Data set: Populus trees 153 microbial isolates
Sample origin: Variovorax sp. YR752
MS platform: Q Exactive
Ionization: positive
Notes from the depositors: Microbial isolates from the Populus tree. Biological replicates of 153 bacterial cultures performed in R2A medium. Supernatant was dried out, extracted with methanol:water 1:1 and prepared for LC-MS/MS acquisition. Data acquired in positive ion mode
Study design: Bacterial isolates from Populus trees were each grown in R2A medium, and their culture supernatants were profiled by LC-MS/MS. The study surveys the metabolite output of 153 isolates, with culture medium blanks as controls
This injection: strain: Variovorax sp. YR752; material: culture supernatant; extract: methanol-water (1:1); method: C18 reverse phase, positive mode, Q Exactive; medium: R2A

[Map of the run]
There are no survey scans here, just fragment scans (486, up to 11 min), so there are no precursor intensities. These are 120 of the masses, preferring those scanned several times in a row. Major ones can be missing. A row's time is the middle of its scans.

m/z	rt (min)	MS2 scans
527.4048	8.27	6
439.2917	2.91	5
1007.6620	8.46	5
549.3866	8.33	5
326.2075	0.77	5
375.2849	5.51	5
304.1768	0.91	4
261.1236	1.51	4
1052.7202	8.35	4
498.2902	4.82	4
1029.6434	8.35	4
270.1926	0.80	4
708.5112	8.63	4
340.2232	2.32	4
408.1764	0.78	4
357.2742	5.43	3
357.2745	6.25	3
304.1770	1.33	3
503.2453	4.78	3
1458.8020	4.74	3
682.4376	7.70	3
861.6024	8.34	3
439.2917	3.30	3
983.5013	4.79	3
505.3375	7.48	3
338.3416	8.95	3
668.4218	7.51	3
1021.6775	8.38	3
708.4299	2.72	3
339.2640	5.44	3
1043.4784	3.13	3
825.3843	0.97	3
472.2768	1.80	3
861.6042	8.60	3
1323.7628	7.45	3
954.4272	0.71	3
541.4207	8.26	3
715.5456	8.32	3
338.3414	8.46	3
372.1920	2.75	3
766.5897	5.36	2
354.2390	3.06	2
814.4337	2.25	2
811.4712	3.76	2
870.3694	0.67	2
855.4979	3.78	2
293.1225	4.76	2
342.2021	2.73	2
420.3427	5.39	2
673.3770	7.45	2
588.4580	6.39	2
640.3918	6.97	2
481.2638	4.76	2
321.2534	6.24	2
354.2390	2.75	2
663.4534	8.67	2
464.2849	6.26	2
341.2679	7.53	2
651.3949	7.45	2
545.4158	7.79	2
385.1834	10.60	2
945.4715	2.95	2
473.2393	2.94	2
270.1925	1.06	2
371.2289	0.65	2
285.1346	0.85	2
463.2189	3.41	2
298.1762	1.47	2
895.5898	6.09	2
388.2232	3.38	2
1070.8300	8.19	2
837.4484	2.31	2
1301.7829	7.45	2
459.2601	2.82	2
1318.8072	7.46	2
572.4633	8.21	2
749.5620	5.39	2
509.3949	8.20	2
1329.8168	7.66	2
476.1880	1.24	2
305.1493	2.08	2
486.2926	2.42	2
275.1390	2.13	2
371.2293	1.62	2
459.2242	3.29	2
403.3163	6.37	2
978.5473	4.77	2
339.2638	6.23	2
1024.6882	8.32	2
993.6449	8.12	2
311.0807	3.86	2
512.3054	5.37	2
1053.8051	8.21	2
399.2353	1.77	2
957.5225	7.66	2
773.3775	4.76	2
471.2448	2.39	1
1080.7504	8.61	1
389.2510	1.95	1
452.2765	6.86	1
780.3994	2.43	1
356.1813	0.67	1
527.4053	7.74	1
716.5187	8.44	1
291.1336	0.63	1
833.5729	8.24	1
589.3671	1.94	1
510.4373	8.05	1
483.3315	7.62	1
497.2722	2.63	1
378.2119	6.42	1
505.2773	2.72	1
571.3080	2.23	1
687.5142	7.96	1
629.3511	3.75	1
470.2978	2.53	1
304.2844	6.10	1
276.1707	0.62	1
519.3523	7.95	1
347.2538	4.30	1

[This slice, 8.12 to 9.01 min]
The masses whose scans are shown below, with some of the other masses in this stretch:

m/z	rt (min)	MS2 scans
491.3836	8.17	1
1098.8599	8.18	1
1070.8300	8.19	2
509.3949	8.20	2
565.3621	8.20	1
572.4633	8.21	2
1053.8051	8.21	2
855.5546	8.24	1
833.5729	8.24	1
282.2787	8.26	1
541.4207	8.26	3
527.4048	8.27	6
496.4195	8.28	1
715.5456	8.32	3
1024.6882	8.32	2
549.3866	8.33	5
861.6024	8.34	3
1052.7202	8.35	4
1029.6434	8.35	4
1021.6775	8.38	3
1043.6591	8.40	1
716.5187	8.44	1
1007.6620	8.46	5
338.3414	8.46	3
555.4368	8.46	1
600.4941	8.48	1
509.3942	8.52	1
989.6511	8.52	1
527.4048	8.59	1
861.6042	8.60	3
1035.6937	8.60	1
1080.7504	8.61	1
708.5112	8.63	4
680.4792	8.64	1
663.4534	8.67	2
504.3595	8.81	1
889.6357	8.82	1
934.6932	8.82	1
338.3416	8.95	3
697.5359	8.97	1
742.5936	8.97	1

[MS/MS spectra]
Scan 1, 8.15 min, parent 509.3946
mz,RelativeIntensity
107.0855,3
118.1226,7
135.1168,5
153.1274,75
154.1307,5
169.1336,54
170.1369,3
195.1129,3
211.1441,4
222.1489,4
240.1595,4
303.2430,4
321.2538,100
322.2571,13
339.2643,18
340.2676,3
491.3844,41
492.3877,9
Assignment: The ion is C29H53N2O5+. Estimated probability 0.96.
Peak formulas, by exact mass:
491.3844 C29H51N2O4+ loss of H2O
339.2643 C19H35N2O3+ loss of C10H18O2
321.2538 C19H33N2O2+ loss of C10H20O3
303.2430 C19H31N2O+
240.1595 C13H22NO3+
222.1489 C13H20NO2+
211.1441 C11H19N2O2+
169.1336 C9H17N2O+
153.1274 C10H17O+
135.1168 C10H15+
118.1226 C6H16NO+

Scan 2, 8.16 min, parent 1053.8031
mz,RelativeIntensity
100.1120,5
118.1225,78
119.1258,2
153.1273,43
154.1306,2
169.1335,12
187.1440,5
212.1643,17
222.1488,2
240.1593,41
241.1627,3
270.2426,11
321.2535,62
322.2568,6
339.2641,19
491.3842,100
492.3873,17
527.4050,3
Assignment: The ion is C58H109N4O12+. Estimated probability 0.91.
Peak formulas, by exact mass:
491.3842 C29H51N2O4+
339.2641 C19H35N2O3+
321.2535 C19H33N2O2+
270.2426 C16H32NO2+
240.1593 C13H22NO3+
212.1643 C12H22NO2+
187.1440 C9H19N2O2+
169.1335 C9H17N2O+
153.1273 C10H17O+
118.1225 C6H16NO+
100.1120 C6H14N+

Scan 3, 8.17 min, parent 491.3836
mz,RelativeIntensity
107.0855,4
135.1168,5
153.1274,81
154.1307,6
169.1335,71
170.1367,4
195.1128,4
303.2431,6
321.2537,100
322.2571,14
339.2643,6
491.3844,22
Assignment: Best ion formula, uncertain: C29H51N2O4+. This ion alone may not settle the call. Estimated probability 0.82.
Peak formulas, by exact mass:
491.3844 C29H51N2O4+ precursor
339.2643 C19H35N2O3+ loss of C10H16O
321.2537 C19H33N2O2+ loss of C10H18O2
303.2431 C19H31N2O+ loss of C10H20O3
195.1128 C10H15N2O2+
169.1335 C9H17N2O+
153.1274 C10H17O+
135.1168 C10H15+

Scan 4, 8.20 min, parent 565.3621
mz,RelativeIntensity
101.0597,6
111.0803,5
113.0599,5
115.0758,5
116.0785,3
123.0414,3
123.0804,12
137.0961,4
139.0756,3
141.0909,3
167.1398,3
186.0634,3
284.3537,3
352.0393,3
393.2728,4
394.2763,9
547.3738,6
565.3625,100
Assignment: The ion is C29H54KN2O6+. This ion alone may not settle the call.

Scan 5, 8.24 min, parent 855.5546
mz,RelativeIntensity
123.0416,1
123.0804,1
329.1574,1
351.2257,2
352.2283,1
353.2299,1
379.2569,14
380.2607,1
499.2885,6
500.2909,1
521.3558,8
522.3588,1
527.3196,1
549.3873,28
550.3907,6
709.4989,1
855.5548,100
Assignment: Ion C43H80N2NaO13+, likely [M+Na]+ of C43H80N2O13; structure open. This ion alone may not settle the call. Estimated probability 0.81.
Peak formulas, by exact mass:
855.5548 C43H80N2NaO13+ precursor
549.3873 C29H54N2NaO6+
521.3558 C27H50N2NaO6+
379.2569 C19H36N2NaO4+
351.2257 C17H32N2NaO4+
329.1574 C14H26NaO7+

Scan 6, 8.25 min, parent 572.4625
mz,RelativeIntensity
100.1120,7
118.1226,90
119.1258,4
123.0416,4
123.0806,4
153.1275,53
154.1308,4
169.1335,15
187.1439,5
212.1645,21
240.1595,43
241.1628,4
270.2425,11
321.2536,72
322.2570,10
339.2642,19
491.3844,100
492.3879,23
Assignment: Best ion formula, uncertain: C31H62N3O6+. Estimated probability 0.75.
Peak formulas, by exact mass:
491.3844 C29H51N2O4+
339.2642 C19H35N2O3+
270.2425 C16H32NO2+
240.1595 C13H22NO3+
212.1645 C12H22NO2+
187.1439 C9H19N2O2+
169.1335 C9H17N2O+
153.1275 C10H17O+
118.1226 C6H16NO+
100.1120 C6H14N+

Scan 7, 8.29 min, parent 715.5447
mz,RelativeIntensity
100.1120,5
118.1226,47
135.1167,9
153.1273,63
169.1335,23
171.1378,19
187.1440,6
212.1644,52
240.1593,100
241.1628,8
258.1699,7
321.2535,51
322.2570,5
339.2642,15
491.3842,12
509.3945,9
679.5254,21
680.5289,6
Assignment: Ion C39H75N2O9+, likely [M+H]+ of C39H74N2O9; structure open. Estimated probability 0.90.
Peak formulas, by exact mass:
679.5254 C39H71N2O7+ loss of 2 H2O
509.3945 C29H53N2O5+
339.2642 C19H35N2O3+
321.2535 C19H33N2O2+
258.1699 C13H24NO4+
240.1593 C13H22NO3+
212.1644 C12H22NO2+
187.1440 C9H19N2O2+
171.1378 C10H19O2+
169.1335 C9H17N2O+
153.1273 C10H17O+
135.1167 C10H15+
118.1226 C6H16NO+
100.1120 C6H14N+

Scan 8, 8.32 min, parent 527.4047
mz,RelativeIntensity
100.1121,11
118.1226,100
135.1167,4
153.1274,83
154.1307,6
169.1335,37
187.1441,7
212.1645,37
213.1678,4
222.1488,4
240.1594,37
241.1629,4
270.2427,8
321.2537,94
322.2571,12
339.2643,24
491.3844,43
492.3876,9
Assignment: Ion C29H55N2O6+, likely [M+H]+ of C29H54N2O6; structure open. Estimated probability 0.98.
Peak formulas, by exact mass:
491.3844 C29H51N2O4+ loss of 2 H2O
339.2643 C19H35N2O3+ loss of C10H20O3
321.2537 C19H33N2O2+
270.2427 C16H32NO2+
240.1594 C13H22NO3+
222.1488 C13H20NO2+
212.1645 C12H22NO2+
187.1441 C9H19N2O2+
169.1335 C9H17N2O+
153.1274 C10H17O+
135.1167 C10H15+
118.1226 C6H16NO+
100.1121 C6H14N+

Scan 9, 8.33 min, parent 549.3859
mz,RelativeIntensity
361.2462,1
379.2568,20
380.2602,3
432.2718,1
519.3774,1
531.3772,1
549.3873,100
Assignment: Comes out with scan 8, and the two masses fit one molecule, C29H54N2O6, as [M+H]+ there and [M+Na]+ here. The ion is then C29H54N2NaO6+.
Peak formulas, by exact mass:
549.3873 C29H54N2NaO6+ precursor
531.3772 C29H52N2NaO5+ loss of H2O
379.2568 C19H36N2NaO4+ loss of C10H18O2
361.2462 C19H34N2NaO3+ loss of C10H20O3

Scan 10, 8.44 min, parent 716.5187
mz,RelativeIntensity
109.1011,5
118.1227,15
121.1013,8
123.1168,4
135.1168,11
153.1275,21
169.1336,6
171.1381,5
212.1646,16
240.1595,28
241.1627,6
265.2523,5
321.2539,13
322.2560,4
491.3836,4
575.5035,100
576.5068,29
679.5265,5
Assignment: Low-mass fragments fit 169.1336 C9H17N2O+, 153.1275 C10H17O+, 135.1168 C10H15+, 121.1013 C9H13+, 118.1227 C6H16NO+, 109.1011 C8H13+.

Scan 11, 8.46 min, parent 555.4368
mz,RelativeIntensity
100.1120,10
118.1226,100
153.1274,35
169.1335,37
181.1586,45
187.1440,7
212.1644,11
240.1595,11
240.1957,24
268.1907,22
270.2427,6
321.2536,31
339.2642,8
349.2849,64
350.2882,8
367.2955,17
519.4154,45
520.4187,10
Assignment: Ion C31H59N2O6+, likely [M+H]+ of C31H58N2O6; structure open. Estimated probability 0.96. Class: Carboxylic acids and derivatives.
Peak formulas, by exact mass:
519.4154 C31H55N2O4+ loss of 2 H2O
367.2955 C21H39N2O3+ loss of C10H20O3
349.2849 C21H37N2O2+
339.2642 C19H35N2O3+
321.2536 C19H33N2O2+
270.2427 C16H32NO2+
268.1907 C15H26NO3+
240.1957 C14H26NO2+
240.1595 C13H22NO3+
212.1644 C12H22NO2+
187.1440 C9H19N2O2+
181.1586 C12H21O+
169.1335 C9H17N2O+
153.1274 C10H17O+
118.1226 C6H16NO+
100.1120 C6H14N+

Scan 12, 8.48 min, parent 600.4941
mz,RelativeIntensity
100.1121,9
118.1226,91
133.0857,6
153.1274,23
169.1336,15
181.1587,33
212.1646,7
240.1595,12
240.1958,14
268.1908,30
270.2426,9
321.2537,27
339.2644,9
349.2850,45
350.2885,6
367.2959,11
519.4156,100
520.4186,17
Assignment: Low-mass fragments fit 169.1336 C9H17N2O+, 153.1274 C10H17O+, 133.0857 C6H13O3+, 118.1226 C6H16NO+, 100.1121 C6H14N+.

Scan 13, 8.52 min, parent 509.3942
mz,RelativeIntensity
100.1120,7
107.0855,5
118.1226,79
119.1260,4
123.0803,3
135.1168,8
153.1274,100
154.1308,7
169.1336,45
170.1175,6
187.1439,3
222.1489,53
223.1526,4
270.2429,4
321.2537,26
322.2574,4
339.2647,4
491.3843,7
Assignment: Ion C29H53N2O5+, likely [M+H]+ of C29H52N2O5; structure open. Estimated probability 0.77.
Peak formulas, by exact mass:
491.3843 C29H51N2O4+ loss of H2O
339.2647 C19H35N2O3+ loss of C10H18O2
321.2537 C19H33N2O2+ loss of C10H20O3
222.1489 C13H20NO2+
170.1175 C9H16NO2+
169.1336 C9H17N2O+
153.1274 C10H17O+
135.1168 C10H15+
118.1226 C6H16NO+
107.0855 C8H11+
100.1120 C6H14N+

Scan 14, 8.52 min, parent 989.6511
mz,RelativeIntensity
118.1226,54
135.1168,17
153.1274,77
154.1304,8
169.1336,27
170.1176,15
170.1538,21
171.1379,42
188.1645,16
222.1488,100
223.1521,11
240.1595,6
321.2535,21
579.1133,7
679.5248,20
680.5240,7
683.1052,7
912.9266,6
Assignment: Best ion formula, uncertain: C51H93N2O16+. This ion alone may not settle the call. Estimated probability 0.76.
Peak formulas, by exact mass:
679.5248 C39H71N2O7+
321.2535 C19H33N2O2+
240.1595 C13H22NO3+
222.1488 C13H20NO2+
188.1645 C10H22NO2+
171.1379 C10H19O2+
170.1538 C10H20NO+
170.1176 C9H16NO2+
169.1336 C9H17N2O+
153.1274 C10H17O+
135.1168 C10H15+
118.1226 C6H16NO+

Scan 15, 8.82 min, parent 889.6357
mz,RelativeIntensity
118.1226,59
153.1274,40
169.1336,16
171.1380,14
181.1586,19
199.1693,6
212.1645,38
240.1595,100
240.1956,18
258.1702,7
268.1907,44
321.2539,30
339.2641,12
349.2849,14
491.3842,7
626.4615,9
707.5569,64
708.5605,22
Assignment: Ion C47H89N2O13+, likely [M+H]+ of C47H88N2O13; structure open. Estimated probability 0.79.
Peak formulas, by exact mass:
707.5569 C41H75N2O7+ loss of C6H14O6
626.4615 C35H64NO8+
491.3842 C29H51N2O4+
349.2849 C21H37N2O2+
339.2641 C19H35N2O3+
321.2539 C19H33N2O2+
268.1907 C15H26NO3+
258.1702 C13H24NO4+
240.1956 C14H26NO2+
240.1595 C13H22NO3+
212.1645 C12H22NO2+
199.1693 C12H23O2+
181.1586 C12H21O+
171.1380 C10H19O2+
169.1336 C9H17N2O+
153.1274 C10H17O+
118.1226 C6H16NO+

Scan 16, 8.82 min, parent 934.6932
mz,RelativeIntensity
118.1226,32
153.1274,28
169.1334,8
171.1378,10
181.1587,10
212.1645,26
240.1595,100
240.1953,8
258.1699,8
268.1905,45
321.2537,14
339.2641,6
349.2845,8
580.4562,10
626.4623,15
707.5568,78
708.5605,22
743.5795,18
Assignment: Low-mass fragments fit 169.1334 C9H17N2O+, 153.1274 C10H17O+, 118.1226 C6H16NO+.

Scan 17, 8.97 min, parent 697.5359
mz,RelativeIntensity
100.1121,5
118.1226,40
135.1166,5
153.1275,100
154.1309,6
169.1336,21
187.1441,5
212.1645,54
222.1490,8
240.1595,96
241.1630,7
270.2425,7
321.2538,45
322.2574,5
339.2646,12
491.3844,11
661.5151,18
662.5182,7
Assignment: Mass differences fit 2 H2O to 661.5151. Candidate ion formulas, none certain: C39H73N2O8+ 0.59. If C39H73N2O8+: fragments: 661.5151 C39H69N2O6+, 491.3844 C29H51N2O4+, 339.2646 C19H35N2O3+, 321.2538 C19H33N2O2+, 270.2425 C16H32NO2+, 240.1595 C13H22NO3+, 222.1490 C13H20NO2+, 212.1645 C12H22NO2+, 187.1441 C9H19N2O2+, 169.1336 C9H17N2O+, 153.1275 C10H17O+, 135.1166 C10H15+, 118.1226 C6H16NO+, 100.1121 C6H14N+.

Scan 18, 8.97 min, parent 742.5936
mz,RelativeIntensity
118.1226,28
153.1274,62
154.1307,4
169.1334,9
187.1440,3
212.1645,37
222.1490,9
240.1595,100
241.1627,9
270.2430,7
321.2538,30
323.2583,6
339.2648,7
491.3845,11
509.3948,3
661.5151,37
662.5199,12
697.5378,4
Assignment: Low-mass fragments fit 169.1334 C9H17N2O+, 153.1274 C10H17O+, 118.1226 C6H16NO+.

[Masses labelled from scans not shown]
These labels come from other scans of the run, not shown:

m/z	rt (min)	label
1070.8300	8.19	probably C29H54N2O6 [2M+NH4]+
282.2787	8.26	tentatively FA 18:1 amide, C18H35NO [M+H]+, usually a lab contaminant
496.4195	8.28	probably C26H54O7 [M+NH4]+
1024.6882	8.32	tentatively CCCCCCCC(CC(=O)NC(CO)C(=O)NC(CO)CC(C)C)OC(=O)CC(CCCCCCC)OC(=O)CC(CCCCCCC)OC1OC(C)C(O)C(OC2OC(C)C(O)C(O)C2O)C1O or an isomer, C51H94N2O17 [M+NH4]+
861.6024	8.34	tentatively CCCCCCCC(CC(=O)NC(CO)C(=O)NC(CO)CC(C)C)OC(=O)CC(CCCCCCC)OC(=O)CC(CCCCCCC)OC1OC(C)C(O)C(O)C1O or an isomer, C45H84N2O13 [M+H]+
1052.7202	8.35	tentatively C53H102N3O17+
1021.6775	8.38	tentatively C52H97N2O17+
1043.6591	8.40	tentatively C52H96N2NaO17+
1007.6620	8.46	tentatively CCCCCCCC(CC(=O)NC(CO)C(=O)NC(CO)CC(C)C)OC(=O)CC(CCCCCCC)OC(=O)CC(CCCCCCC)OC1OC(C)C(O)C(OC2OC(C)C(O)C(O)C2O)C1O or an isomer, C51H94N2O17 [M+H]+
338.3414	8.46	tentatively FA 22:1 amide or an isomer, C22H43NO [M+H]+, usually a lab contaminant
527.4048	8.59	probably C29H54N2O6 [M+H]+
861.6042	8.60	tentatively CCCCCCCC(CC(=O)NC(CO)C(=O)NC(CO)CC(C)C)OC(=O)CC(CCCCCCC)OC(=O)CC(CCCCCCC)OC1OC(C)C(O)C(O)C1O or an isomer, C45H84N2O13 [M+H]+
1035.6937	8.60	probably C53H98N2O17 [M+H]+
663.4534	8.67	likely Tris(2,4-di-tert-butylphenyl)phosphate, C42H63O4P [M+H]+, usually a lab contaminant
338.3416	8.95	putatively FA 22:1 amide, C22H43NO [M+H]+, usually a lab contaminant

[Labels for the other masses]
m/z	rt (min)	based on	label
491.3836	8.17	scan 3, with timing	probably [M+H-2H2O]+ of the molecule that gives 1070.8300 (C29H54N2O6)
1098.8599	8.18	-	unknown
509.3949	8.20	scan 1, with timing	probably [M+H-H2O]+ of the molecule that gives 527.4048 (C29H54N2O6)
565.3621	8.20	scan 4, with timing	probably [M+K]+ of the molecule that gives 527.4048 (C29H54N2O6)
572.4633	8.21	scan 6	tentatively C31H62N3O6+
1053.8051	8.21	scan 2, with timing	probably [2M+H]+ of the molecule that gives 527.4048 (C29H54N2O6)
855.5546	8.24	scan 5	probably C43H80N2O13 [M+Na]+
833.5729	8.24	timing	probably [M+H]+ of the molecule that gives 855.5546 (C43H80N2O13)
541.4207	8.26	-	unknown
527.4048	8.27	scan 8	probably C29H54N2O6 [M+H]+
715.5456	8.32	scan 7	probably C39H74N2O9 [M+H]+
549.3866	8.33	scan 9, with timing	probably [M+Na]+ of the molecule that gives 527.4048 (C29H54N2O6)
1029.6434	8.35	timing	probably [M+Na]+ of the molecule that gives 1024.6882 (C51H94N2O17)
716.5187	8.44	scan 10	unknown
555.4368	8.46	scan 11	probably C31H58N2O6 [M+H]+
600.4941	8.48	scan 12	unknown
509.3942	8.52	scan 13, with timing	probably [M+H-H2O]+ of the molecule that gives 527.4048 (C29H54N2O6)
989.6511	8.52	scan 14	tentatively C51H93N2O16+
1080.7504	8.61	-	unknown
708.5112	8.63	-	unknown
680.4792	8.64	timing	probably [M+NH4]+ of the molecule that gives 663.4534 (likely Tris(2,4-di-tert-butylphenyl)phosphate), usually a lab contaminant
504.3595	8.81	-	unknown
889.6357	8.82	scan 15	probably C47H88N2O13 [M+H]+
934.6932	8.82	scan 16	unknown
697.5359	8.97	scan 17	unknown
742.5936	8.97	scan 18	unknown

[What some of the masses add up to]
- At 8.19 min, 2 masses probably come from one molecule, C29H54N2O6: 1070.8300 [2M+NH4]+ and 491.3836 [M+H-2H2O]+.
- At 8.24 min, 2 masses probably come from one molecule, C43H80N2O13: 855.5546 [M+Na]+ and 833.5729 [M+H]+.
- At 8.27 min, 5 masses probably come from one molecule, C29H54N2O6: 527.4048 [M+H]+, 549.3866 [M+Na]+, 565.3621 [M+K]+, 509.3949 [M+H-H2O]+ and 1053.8051 [2M+H]+.
- At 8.32 min, 2 masses probably come from one molecule, tentatively CCCCCCCC(CC(=O)NC(CO)C(=O)NC(CO)CC(C)C)OC(=O)CC(CCCCCCC)OC(=O)CC(CCCCCCC)OC1OC(C)C(O)C(OC2OC(C)C(O)C(O)C2O)C1O or an isomer (C51H94N2O17): 1024.6882 [M+NH4]+ and 1029.6434 [M+Na]+.
- At 8.59 min, 2 masses probably come from one molecule, C29H54N2O6: 527.4048 [M+H]+ and 509.3942 [M+H-H2O]+.
- At 8.67 min, 2 masses probably come from one molecule, likely Tris(2,4-di-tert-butylphenyl)phosphate (C42H63O4P), usually a lab contaminant: 663.4534 [M+H]+ and 680.4792 [M+NH4]+.